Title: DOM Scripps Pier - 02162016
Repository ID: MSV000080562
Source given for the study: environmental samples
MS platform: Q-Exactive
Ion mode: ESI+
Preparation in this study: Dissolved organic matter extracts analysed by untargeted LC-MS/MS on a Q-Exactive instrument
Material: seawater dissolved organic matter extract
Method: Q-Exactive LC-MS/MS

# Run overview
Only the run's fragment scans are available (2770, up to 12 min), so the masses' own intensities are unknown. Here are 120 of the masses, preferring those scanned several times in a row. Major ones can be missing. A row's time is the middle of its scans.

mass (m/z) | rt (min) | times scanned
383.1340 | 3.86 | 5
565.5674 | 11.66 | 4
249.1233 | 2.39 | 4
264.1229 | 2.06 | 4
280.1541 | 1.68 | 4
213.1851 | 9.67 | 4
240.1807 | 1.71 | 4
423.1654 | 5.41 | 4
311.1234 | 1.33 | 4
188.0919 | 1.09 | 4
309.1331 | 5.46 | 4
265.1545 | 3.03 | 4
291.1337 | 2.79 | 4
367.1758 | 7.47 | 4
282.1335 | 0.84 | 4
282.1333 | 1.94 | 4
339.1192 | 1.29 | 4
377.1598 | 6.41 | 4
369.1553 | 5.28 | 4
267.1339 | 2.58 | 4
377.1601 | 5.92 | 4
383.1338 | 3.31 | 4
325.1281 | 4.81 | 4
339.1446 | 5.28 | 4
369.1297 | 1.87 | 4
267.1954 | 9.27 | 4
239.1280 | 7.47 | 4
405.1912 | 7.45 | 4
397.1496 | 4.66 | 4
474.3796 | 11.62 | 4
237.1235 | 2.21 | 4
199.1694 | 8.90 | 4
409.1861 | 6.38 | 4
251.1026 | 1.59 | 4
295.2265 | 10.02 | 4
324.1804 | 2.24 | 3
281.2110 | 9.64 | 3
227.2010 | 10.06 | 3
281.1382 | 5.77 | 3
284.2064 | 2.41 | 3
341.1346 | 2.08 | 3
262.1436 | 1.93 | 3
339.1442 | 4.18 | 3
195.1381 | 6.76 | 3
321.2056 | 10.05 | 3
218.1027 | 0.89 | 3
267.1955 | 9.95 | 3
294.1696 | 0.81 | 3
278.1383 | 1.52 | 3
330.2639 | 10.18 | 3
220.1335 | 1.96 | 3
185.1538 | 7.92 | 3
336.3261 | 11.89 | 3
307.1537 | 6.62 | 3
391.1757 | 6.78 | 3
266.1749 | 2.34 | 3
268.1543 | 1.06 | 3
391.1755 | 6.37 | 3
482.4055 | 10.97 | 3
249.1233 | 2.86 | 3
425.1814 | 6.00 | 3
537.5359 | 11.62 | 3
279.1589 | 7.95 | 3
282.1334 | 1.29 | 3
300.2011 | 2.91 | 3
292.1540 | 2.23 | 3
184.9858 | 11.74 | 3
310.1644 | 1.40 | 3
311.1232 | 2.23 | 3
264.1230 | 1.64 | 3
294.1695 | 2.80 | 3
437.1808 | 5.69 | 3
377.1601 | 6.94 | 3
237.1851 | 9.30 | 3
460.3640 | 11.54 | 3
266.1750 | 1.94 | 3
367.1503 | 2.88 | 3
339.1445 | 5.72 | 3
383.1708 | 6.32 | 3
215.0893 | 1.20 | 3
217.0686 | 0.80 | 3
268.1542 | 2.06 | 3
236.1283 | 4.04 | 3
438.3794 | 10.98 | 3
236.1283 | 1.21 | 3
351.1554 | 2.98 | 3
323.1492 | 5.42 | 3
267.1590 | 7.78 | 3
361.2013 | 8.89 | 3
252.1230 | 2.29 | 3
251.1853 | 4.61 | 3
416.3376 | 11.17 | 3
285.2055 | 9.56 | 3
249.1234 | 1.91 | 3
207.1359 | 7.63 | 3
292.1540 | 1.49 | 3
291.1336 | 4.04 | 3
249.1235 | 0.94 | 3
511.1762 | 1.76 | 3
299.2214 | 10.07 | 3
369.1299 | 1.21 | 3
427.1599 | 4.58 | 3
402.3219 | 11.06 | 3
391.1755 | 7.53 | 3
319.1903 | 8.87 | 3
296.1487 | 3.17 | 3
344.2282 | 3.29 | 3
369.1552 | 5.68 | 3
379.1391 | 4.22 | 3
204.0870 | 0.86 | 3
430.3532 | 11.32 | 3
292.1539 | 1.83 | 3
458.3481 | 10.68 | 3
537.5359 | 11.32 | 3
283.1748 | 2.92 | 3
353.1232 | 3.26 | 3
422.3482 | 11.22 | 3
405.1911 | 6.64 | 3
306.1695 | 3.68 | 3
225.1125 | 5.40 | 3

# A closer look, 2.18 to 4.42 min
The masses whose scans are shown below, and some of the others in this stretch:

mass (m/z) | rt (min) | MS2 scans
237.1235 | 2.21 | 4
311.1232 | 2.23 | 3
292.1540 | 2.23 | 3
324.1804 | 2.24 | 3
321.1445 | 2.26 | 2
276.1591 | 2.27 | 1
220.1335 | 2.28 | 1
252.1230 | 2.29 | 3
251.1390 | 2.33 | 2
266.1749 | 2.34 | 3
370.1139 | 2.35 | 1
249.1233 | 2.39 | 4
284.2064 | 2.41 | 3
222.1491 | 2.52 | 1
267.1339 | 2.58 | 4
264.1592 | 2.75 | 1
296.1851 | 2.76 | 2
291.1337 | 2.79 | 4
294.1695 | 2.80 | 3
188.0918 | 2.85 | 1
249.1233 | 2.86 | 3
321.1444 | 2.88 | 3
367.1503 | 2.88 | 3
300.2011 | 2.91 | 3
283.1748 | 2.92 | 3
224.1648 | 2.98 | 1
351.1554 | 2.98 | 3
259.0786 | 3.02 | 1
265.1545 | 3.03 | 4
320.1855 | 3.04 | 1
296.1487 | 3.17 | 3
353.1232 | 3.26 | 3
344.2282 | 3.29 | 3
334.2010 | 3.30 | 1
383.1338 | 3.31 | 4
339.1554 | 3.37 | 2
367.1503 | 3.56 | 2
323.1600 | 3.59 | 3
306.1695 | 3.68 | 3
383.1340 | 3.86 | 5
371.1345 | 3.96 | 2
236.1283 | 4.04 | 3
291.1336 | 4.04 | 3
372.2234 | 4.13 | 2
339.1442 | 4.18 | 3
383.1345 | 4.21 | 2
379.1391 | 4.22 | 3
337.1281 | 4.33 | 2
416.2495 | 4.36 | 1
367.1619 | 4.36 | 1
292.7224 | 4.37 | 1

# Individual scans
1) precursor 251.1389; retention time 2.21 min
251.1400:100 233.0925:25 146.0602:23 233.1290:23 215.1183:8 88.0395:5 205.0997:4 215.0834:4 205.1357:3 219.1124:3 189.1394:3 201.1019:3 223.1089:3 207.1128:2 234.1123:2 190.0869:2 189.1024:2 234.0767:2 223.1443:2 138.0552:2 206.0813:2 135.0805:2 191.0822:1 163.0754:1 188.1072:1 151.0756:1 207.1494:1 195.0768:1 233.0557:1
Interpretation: Ion C13H19N2O3+, likely [M+H]+ of C13H18N2O3; structure open. Confidence 0.79.
Annotated peaks:
251.1400 = C13H19N2O3+ precursor
234.1123 = C13H16NO3+ loss of NH3
233.1290 = C13H17N2O2+ loss of H2O
223.1443 = C12H19N2O2+ loss of CO
223.1089 = C11H15N2O3+ loss of C2H4
219.1124 = C12H15N2O2+ loss of CH4O
215.1183 = C13H15N2O+ loss of 2 H2O
207.1494 = C12H19N2O+ loss of CO2
207.1128 = C11H15N2O2+ loss of C2H4O
206.0813 = C11H12NO3+ loss of C2H7N
201.1019 = C12H13N2O+
195.0768 = C9H11N2O3+ loss of C4H8
191.0822 = C10H11N2O2+ loss of C3H8O
190.0869 = C11H12NO2+ loss of C2H7NO
189.1394 = C12H17N2+ loss of CH2O3
189.1024 = C11H13N2O+ loss of C2H6O2
188.1072 = C12H14NO+ loss of CH5NO2
163.0754 = C10H11O2+ loss of C3H8N2O
151.0756 = C9H11O2+
146.0602 = C9H8NO+
138.0552 = C7H8NO2+
135.0805 = C9H11O+
88.0395 = C3H6NO2+

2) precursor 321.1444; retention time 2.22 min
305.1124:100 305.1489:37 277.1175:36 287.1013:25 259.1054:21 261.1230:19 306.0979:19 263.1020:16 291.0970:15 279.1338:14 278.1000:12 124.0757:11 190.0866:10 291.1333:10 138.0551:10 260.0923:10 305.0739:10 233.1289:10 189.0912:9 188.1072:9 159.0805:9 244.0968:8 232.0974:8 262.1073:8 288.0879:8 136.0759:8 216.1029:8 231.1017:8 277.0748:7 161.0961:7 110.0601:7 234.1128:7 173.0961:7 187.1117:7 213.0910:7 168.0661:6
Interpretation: Ion formula probably C16H21N2O5+. This scan alone may not settle the call. Confidence 0.73.
Annotated peaks:
305.1124 = C15H17N2O5+ loss of CH4
291.1333 = C15H19N2O4+ loss of CH2O
291.0970 = C14H15N2O5+ loss of C2H6
279.1338 = C14H19N2O4+ loss of C2H2O
277.1175 = C14H17N2O4+ loss of C2H4O
263.1020 = C13H15N2O4+ loss of C3H6O
262.1073 = C14H16NO4+ loss of C2H5NO
261.1230 = C14H17N2O3+ loss of C2H4O2
260.0923 = C14H14NO4+ loss of C2H7NO
244.0968 = C14H14NO3+ loss of C2H7NO2
234.1128 = C13H16NO3+ loss of C3H5NO2
233.1289 = C13H17N2O2+ loss of C3H4O3
232.0974 = C13H14NO3+ loss of C3H7NO2
231.1017 = C14H15O3+ loss of C2H6N2O2
216.1029 = C13H14NO2+
213.0910 = C14H13O2+
190.0866 = C11H12NO2+
189.0912 = C12H13O2+
188.1072 = C12H14NO+
187.1117 = C13H15O+
173.0961 = C12H13O+
168.0661 = C8H10NO3+
161.0961 = C11H13O+
159.0805 = C11H11O+
138.0551 = C7H8NO2+
136.0759 = C8H10NO+
124.0757 = C7H10NO+
110.0601 = C6H8NO+

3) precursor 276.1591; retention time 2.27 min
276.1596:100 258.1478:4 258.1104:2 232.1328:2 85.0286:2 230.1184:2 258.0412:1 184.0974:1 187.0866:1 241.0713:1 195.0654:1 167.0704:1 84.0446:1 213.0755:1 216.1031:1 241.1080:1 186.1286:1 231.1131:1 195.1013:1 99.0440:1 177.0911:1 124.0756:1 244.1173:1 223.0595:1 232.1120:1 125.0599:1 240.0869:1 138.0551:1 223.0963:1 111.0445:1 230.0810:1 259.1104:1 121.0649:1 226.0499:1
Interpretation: Ion formula probably C16H22NO3+.

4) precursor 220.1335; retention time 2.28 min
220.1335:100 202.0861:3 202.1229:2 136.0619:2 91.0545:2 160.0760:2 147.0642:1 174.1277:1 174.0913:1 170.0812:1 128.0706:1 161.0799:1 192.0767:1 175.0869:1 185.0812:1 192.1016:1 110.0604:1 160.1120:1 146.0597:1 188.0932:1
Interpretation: Ion formula C13H18NO2+; adduct and structure open. Confidence 0.92.
Annotated peaks:
220.1335 = C13H18NO2+ precursor
202.1229 = C13H16NO+ loss of H2O
192.1016 = C11H14NO2+ loss of C2H4
174.1277 = C12H16N+ loss of CH2O2
174.0913 = C11H12NO+ loss of C2H6O
160.1120 = C11H14N+ loss of C2H4O2
160.0760 = C10H10NO+ loss of C3H8O
146.0597 = C9H8NO+ loss of C4H10O
128.0706 = C6H10NO2+ loss of C7H8
110.0604 = C6H8NO+
91.0545 = C7H7+

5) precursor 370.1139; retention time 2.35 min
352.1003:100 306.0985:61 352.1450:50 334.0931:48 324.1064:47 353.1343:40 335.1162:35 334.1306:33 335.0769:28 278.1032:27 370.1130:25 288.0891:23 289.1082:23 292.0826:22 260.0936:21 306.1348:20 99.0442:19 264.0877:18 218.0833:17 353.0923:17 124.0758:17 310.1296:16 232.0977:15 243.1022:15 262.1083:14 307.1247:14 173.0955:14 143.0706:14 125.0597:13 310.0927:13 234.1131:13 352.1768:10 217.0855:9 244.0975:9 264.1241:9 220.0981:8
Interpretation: Ion formula probably C16H20NO9+.

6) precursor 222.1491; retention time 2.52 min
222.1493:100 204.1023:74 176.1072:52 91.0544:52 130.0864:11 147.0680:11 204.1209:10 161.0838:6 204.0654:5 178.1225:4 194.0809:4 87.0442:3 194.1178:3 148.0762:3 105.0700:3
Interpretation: Ion formula C13H20NO2+; adduct and structure open. Confidence 1.00.
Annotated peaks:
222.1493 = C13H20NO2+ precursor
194.1178 = C11H16NO2+ loss of C2H4
178.1225 = C11H16NO+ loss of C2H4O
176.1072 = C11H14NO+ loss of C2H6O
148.0762 = C9H10NO+ loss of C4H10O
147.0680 = C9H9NO+•
130.0864 = C6H12NO2+ loss of C7H8
105.0700 = C8H9+
91.0544 = C7H7+
87.0442 = C4H7O2+

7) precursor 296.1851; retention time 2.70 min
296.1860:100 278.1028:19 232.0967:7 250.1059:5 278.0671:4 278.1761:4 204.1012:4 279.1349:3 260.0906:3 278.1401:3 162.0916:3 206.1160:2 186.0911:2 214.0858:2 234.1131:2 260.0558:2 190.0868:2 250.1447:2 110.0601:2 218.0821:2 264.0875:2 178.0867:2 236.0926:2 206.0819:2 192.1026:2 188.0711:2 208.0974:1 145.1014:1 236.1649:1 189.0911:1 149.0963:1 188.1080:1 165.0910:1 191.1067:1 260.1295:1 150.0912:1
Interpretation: Ion formula probably C16H26NO4+.

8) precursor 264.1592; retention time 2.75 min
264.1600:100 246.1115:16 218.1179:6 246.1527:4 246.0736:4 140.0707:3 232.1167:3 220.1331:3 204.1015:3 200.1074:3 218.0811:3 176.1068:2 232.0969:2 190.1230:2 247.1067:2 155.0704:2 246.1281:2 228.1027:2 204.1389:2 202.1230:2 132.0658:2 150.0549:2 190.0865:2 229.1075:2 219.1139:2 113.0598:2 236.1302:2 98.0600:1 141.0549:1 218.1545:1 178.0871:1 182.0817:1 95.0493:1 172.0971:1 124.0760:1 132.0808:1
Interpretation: Ion formula probably C15H22NO3+. This ion alone may not settle the call.

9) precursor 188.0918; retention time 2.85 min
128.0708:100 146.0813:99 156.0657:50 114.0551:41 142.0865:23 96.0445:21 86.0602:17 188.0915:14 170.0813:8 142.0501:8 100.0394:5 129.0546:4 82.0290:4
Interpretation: Ion C8H14NO4+, likely [M+H]+ of C8H13NO4; structure open. This scan alone may not settle the call. Confidence 0.83.
Chance of each structure for C8H13NO4 [M+H]+:
methyl (2S,4R)-1-acetyl-4-hydroxypyrrolidine-2-carboxylate, COC(=O)C1CC(O)CN1C(C)=O (0.08)
methyl (Z)-2-acetamido-4-methoxybut-2-enoate, COCC=C(NC(C)=O)C(=O)OC (0.06)
none of these (0.86)
Annotated peaks:
188.0915 = C8H14NO4+ precursor
170.0813 = C8H12NO3+ loss of H2O
156.0657 = C7H10NO3+ loss of CH4O
146.0813 = C6H12NO3+ loss of C2H2O
142.0865 = C7H12NO2+ loss of CH2O2
142.0501 = C6H8NO3+ loss of C2H6O
129.0546 = C6H9O3+ loss of C2H5NO
128.0708 = C6H10NO2+ loss of C2H4O2
114.0551 = C5H8NO2+ loss of C3H6O2
100.0394 = C4H6NO2+ loss of C4H8O2
96.0445 = C5H6NO+ loss of C3H8O3
86.0602 = C4H8NO+
82.0290 = C4H4NO+

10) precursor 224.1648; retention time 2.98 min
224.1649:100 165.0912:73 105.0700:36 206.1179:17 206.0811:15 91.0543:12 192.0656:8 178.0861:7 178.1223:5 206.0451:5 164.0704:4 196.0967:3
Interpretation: Ion formula probably C13H22NO2+. Confidence 0.88.
Annotated peaks:
224.1649 = C13H22NO2+ precursor
178.1223 = C11H16NO+ loss of C2H6O
165.0912 = C10H13O2+ loss of C3H9N
105.0700 = C8H9+
91.0543 = C7H7+

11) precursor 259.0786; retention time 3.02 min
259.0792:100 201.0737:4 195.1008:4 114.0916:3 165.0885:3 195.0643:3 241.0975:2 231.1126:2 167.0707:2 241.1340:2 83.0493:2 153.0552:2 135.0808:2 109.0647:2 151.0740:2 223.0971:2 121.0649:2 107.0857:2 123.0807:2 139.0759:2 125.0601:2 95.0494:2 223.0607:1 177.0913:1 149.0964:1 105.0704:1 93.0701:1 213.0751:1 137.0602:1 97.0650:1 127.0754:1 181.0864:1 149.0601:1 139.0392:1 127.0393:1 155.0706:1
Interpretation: Ion formula probably C9H16NaO7+. This ion alone may not settle the call. Confidence 0.69.
Annotated peaks:
259.0792 = C9H16NaO7+ precursor
201.0737 = C7H14NaO5+ loss of C2H2O2
167.0707 = C9H11O3+
155.0706 = C8H11O3+
153.0552 = C8H9O3+
151.0740 = C7H12NaO2+
139.0759 = C8H11O2+
139.0392 = C7H7O3+
137.0602 = C8H9O2+
127.0754 = C7H11O2+
127.0393 = C6H7O3+
125.0601 = C7H9O2+
123.0807 = C8H11O+
121.0649 = C8H9O+
109.0647 = C7H9O+
107.0857 = C8H11+
105.0704 = C8H9+
97.0650 = C6H9O+
95.0494 = C6H7O+
93.0701 = C7H9+
83.0493 = C5H7O+

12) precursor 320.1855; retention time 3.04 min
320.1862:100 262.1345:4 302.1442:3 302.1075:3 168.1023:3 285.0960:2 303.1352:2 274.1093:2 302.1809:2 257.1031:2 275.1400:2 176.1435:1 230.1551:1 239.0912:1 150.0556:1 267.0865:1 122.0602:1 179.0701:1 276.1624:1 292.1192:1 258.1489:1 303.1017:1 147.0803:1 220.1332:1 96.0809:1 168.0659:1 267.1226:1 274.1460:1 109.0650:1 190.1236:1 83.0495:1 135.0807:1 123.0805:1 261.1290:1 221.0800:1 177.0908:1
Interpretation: Ion formula C18H26NO4+; adduct and structure open. This scan alone may not settle the call.

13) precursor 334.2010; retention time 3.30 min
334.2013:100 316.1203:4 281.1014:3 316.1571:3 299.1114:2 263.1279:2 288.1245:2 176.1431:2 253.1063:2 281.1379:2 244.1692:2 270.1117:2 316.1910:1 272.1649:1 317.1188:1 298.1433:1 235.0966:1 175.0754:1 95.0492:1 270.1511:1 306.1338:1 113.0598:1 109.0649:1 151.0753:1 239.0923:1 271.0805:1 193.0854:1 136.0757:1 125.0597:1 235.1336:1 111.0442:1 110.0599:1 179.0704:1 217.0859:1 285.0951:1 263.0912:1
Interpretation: Ion formula probably C19H28NO4+. This scan alone may not settle the call.

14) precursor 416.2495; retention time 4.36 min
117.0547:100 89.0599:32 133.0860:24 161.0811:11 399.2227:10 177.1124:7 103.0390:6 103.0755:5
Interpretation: Tentatively COC(=O)COCCOCCOCCOCCOCCOCCOCCO or a related isomer (C17H34O10, [M+NH4]+). Confidence 0.52. Class: Carboxylic acids and derivatives.
Chance of each structure for C17H34O10 [M+NH4]+:
COC(=O)COCCOCCOCCOCCOCCOCCOCCO (0.38)
none of these (0.62)
Annotated peaks:
399.2227 = C17H35O10+ loss of NH3
177.1124 = C8H17O4+
161.0811 = C7H13O4+
133.0860 = C6H13O3+
117.0547 = C5H9O3+
103.0755 = C5H11O2+
103.0390 = C4H7O3+
89.0599 = C4H9O2+

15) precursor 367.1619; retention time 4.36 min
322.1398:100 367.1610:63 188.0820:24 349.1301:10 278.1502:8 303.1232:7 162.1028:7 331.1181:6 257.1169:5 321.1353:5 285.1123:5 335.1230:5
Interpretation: Neutral losses: CH3NO to 322.1398. Fragments with one fitting formula: 162.1028 C9H12N3+. Candidate ion formulas, none certain: C16H23N4O6+, score 0.10.

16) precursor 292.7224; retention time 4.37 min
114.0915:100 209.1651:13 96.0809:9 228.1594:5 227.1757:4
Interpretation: Not annotated.

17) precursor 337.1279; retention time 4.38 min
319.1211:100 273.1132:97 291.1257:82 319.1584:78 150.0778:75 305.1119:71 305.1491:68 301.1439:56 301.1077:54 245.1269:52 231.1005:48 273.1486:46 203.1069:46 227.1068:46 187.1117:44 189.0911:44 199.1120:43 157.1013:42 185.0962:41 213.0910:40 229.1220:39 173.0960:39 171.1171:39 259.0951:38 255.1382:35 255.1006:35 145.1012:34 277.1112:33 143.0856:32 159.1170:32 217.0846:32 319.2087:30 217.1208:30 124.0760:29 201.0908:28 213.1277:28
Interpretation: Ion formula probably C17H21O7+. Confidence 0.67.
Annotated peaks:
301.1077 = C17H17O5+ loss of 2 H2O
273.1132 = C16H17O4+ loss of CH2O2 + H2O
229.1220 = C15H17O2+
227.1068 = C15H15O2+
213.1277 = C15H17O+
213.0910 = C14H13O2+
203.1069 = C13H15O2+
201.0908 = C13H13O2+
199.1120 = C14H15O+
189.0911 = C12H13O2+
187.1117 = C13H15O+
185.0962 = C13H13O+
173.0960 = C12H13O+
171.1171 = C13H15+
159.1170 = C12H15+
157.1013 = C12H13+
145.1012 = C11H13+
143.0856 = C11H11+

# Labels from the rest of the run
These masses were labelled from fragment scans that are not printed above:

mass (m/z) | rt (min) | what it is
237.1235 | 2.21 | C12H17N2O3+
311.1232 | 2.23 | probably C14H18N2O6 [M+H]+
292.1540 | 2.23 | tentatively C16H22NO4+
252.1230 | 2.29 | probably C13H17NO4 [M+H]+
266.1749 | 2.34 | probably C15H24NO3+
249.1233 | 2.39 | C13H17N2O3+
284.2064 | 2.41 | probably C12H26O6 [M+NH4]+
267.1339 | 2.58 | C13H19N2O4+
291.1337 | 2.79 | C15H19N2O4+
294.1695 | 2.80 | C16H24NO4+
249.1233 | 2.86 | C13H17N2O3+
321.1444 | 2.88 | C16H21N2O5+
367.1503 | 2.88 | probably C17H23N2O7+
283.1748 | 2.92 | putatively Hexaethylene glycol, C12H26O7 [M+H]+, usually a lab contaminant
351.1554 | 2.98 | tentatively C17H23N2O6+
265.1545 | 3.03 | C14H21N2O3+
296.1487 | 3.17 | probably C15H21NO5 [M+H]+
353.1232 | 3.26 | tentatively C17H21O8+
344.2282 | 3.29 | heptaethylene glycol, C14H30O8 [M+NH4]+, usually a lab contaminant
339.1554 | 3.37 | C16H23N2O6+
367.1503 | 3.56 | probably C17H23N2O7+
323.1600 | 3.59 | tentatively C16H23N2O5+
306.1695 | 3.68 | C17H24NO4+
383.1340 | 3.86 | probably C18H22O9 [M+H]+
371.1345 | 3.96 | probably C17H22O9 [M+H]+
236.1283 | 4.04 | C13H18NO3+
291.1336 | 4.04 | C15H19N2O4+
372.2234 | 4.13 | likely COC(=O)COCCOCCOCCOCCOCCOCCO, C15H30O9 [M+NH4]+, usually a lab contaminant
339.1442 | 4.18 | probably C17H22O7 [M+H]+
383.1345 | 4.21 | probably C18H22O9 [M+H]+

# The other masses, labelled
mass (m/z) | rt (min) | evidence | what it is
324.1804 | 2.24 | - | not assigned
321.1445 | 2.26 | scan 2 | tentatively C16H21N2O5+
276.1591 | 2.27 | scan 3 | tentatively C16H22NO3+
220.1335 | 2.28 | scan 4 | C13H18NO2+
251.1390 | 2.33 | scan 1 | probably C13H18N2O3 [M+H]+
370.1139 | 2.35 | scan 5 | tentatively C16H20NO9+
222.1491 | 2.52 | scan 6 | C13H20NO2+
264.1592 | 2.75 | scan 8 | tentatively C15H22NO3+
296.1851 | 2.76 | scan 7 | tentatively C16H26NO4+
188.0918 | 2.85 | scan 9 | probably C8H13NO4 [M+H]+
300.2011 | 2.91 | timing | probably [M+NH4]+ of the molecule that gives 283.1748 (putatively Hexaethylene glycol), usually a lab contaminant
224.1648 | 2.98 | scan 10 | tentatively C13H22NO2+
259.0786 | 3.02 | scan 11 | tentatively C9H16NaO7+
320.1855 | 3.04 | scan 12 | probably C18H26NO4+
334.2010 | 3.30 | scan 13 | tentatively C19H28NO4+
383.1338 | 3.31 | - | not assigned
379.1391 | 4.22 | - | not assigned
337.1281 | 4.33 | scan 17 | tentatively C17H21O7+
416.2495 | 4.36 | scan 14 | tentatively COC(=O)COCCOCCOCCOCCOCCOCCOCCO or an isomer, C17H34O10 [M+NH4]+, usually a lab contaminant
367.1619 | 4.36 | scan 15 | not assigned
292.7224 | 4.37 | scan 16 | not assigned

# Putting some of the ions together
- At 2.92 min, 2 masses probably come from one molecule, putatively Hexaethylene glycol (C12H26O7), usually a lab contaminant: 283.1748 [M+H]+ and 300.2011 [M+NH4]+.